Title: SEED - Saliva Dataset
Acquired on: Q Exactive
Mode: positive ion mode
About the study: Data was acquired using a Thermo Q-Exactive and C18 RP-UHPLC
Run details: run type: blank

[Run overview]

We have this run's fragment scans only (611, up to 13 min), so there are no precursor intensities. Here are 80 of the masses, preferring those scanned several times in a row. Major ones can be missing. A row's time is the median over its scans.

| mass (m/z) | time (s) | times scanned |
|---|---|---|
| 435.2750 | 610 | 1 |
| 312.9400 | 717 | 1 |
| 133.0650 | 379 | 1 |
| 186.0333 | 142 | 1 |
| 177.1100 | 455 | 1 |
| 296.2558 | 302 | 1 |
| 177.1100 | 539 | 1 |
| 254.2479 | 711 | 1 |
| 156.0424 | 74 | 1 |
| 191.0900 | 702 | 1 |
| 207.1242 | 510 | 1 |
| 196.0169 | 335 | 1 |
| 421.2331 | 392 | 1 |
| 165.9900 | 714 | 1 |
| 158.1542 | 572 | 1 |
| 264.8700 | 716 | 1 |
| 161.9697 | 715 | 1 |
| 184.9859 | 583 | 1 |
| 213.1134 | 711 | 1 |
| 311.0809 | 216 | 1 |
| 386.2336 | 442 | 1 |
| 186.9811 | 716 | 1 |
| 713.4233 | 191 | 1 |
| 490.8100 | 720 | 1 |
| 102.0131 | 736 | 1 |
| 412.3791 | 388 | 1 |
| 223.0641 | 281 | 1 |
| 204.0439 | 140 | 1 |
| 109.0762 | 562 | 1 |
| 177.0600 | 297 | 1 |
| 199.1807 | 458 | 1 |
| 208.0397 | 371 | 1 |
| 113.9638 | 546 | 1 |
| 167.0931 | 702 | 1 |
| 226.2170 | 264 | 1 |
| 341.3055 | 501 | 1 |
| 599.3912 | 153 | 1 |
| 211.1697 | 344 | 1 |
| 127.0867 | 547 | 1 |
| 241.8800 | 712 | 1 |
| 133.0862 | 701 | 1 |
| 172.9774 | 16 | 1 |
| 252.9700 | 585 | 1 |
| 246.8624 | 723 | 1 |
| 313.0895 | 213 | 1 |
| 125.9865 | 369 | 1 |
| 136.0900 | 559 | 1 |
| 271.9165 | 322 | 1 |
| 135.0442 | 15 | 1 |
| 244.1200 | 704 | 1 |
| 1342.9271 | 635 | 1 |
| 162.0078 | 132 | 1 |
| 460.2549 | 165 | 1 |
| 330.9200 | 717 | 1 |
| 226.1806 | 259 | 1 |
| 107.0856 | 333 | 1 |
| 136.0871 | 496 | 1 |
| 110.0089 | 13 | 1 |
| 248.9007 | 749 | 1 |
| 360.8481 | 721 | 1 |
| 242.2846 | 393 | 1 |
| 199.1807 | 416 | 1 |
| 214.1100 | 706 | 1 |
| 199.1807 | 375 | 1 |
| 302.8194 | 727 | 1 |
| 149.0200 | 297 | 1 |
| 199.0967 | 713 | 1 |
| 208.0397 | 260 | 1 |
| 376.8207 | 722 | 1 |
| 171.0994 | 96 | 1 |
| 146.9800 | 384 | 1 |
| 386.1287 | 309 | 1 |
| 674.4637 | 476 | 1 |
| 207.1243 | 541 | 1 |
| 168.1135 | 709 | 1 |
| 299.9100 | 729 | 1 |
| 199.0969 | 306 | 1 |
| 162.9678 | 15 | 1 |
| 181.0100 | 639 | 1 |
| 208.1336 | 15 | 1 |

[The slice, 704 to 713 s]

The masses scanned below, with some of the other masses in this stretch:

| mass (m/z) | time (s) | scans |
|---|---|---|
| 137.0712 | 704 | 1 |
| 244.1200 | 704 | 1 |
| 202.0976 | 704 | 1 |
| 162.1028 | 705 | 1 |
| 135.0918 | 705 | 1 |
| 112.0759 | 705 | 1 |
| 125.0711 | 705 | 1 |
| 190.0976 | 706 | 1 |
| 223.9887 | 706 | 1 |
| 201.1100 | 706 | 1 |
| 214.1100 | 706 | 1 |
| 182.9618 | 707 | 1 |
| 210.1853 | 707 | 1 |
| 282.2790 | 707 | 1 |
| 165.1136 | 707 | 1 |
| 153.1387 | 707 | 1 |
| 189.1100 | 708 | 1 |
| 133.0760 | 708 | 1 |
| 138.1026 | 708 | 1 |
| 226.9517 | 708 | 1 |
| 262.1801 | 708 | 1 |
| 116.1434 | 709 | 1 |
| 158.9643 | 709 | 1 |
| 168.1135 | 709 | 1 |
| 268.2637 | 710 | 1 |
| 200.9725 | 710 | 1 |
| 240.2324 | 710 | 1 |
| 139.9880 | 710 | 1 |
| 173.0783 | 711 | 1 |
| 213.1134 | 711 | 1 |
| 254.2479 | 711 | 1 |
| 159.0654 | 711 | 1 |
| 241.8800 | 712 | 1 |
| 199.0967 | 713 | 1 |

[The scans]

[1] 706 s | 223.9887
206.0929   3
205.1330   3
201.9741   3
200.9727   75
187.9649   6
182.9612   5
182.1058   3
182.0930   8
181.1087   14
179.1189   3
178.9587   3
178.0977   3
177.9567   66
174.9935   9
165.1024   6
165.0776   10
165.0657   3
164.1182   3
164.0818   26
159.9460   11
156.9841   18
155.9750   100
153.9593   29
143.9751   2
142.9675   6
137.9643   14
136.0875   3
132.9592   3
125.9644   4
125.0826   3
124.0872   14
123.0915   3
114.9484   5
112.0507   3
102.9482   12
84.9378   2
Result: Reads as inorganic or metal-containing ion.

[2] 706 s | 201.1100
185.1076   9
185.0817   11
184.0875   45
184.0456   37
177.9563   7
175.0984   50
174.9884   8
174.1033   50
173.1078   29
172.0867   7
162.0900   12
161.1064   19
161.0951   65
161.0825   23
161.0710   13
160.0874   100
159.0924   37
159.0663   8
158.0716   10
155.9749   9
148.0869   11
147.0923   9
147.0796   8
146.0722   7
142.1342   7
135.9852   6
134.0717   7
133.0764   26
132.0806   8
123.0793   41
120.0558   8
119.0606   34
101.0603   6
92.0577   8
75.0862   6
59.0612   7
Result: No formula scored well. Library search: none.

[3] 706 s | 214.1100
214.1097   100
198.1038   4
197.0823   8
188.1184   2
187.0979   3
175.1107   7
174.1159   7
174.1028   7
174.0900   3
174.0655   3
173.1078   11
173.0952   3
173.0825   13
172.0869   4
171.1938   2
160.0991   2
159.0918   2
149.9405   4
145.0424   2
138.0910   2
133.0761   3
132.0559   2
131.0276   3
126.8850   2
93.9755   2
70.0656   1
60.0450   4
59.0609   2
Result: Tentative composition C11H12N5+. This scan alone may not settle the call.

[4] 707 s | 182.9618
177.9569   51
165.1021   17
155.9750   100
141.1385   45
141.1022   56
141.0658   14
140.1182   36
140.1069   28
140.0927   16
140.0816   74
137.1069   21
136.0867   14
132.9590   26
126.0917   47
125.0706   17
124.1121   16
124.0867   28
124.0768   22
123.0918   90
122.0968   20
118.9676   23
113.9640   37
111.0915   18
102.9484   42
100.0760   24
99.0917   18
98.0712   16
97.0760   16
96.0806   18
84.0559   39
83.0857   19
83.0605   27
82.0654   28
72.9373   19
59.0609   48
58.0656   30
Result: Reads as inorganic or metal-containing ion. This scan alone may not settle the call.

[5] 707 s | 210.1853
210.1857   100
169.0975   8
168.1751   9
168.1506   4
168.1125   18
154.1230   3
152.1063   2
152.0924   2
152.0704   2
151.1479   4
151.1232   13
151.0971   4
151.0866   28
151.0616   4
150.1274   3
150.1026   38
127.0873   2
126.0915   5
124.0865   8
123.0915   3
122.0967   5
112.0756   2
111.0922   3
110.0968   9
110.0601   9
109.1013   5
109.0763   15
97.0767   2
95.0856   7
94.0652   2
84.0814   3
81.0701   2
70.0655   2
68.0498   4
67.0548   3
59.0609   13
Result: Tentative composition C13H24NO+. This scan alone may not settle the call.

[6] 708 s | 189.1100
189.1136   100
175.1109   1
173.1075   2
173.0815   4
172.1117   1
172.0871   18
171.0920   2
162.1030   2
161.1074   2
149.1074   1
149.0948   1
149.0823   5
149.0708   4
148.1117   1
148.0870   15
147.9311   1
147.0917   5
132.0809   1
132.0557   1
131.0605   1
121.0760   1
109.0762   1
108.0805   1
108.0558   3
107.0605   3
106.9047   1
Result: No formula scored well. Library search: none.

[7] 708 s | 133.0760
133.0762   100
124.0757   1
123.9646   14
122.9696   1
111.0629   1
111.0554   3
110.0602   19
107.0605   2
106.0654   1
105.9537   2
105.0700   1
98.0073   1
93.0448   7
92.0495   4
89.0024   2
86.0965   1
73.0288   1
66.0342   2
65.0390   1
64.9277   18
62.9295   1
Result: Composition C8H9N2+; not identified further. May be an in-source fragment.

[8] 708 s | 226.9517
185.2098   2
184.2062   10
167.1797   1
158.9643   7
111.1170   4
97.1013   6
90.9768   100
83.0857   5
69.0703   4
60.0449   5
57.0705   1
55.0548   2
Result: Reads as salt cluster ion.

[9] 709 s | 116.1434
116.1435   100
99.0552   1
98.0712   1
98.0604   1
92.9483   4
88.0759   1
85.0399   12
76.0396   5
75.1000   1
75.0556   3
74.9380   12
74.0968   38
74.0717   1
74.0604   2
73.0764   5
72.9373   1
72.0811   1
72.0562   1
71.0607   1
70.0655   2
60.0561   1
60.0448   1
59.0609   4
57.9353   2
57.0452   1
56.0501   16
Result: Ion C7H18N+, likely [M+H]+ of C7H17N; structure open.

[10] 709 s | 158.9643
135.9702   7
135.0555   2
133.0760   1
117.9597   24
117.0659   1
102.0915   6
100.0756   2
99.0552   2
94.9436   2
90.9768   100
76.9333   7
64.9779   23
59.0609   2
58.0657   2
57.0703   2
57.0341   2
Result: Reads as salt cluster ion.

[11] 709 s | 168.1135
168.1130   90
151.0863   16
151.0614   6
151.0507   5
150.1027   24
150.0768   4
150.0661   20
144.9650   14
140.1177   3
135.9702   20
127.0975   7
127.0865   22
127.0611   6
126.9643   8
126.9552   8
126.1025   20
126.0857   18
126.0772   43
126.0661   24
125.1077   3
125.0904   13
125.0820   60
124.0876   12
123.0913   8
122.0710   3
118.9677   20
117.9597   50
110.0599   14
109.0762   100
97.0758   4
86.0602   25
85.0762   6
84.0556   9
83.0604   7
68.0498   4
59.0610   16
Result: Ion C8H14N3O+, likely [M+H]+ of C8H13N3O; structure open.
Fragment ions: 59.0610 C2H7N2+ (C6H7NO lost); 83.0604 C4H7N2+ (C4H7NO lost); 84.0556 C3H6N3+ (C5H8O lost); 85.0762 C4H9N2+ (C4H5NO lost); 86.0602 C4H8NO+ (C4H6N2 lost); 97.0758 C5H9N2+ (C3H5NO lost); 109.0762 C6H9N2+ (C2H5NO lost); 110.0599 C6H8NO+ (C2H6N2 lost); 123.0913 C7H11N2+ (CH3NO lost); 124.0876 C6H10N3+ (C2H4O lost); 126.0661 C5H8N3O+ (C3H6 lost); 126.1025 C6H12N3+ (C2H2O lost); 127.0865 C6H11N2O+ (C2H3N lost); 150.1027 C8H12N3+ (H2O lost); 151.0863 C8H11N2O+ (NH3 lost); 168.1130 C8H14N3O+ (precursor)

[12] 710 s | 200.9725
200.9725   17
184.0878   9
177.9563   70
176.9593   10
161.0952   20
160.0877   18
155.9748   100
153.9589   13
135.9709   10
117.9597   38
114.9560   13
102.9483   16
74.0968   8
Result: Reads as inorganic or metal-containing ion.

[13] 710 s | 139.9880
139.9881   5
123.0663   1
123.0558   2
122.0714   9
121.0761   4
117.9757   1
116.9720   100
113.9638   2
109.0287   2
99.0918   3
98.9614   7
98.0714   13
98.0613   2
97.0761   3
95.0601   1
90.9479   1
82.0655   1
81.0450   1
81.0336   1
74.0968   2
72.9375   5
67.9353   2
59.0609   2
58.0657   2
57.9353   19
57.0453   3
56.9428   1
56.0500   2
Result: Reads as nickel adduct ion (NiC4H6N2+).

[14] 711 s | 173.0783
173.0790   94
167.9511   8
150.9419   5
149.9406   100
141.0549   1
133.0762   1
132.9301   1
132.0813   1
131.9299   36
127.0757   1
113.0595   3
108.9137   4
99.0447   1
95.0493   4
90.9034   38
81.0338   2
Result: Reads as inorganic or metal-containing ion.

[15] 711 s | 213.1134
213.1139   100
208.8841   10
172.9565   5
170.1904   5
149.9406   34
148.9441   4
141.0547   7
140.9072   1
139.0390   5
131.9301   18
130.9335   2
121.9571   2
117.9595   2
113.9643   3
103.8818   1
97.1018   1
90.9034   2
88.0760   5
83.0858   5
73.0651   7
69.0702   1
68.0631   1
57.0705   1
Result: Reads as inorganic or metal-containing ion. This scan alone may not settle the call.

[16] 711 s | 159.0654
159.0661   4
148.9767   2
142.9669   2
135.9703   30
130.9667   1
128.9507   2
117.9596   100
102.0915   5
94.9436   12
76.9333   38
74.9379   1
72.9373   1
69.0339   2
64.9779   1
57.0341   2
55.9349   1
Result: Reads as inorganic or metal-containing ion.

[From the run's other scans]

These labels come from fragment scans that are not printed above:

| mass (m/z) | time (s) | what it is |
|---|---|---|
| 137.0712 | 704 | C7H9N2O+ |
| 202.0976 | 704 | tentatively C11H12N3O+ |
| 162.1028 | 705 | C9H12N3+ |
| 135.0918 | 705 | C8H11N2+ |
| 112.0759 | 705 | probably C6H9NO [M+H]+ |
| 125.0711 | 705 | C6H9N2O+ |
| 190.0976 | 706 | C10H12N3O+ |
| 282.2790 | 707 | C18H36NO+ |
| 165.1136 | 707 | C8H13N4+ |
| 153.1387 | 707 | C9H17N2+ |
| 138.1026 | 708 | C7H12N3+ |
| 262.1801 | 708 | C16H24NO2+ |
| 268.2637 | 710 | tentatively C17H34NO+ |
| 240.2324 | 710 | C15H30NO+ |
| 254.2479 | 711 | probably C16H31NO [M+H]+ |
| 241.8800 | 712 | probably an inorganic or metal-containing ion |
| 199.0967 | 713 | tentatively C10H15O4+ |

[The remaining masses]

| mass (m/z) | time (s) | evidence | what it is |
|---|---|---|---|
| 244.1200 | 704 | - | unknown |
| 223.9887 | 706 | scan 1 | probably an inorganic or metal-containing ion |
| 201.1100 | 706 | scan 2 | unknown |
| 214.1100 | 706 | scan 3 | tentatively C11H12N5+ |
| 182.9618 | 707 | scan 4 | probably an inorganic or metal-containing ion |
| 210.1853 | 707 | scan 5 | tentatively C13H24NO+ |
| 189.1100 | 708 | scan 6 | unknown |
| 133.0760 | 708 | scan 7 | probably C8H9N2+ |
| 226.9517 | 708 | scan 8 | probably a salt cluster ion |
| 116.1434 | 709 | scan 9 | probably C7H17N [M+H]+ |
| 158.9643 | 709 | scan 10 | probably a salt cluster ion |
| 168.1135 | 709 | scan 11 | probably C8H13N3O [M+H]+ |
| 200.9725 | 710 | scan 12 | probably an inorganic or metal-containing ion |
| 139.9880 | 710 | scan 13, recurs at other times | probably a nickel adduct ion (perhaps background, or a peak's tail) |
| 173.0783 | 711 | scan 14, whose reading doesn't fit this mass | unknown |
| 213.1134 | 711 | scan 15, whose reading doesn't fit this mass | unknown |
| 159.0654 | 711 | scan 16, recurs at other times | probably an inorganic or metal-containing ion (perhaps background, or a peak's tail) |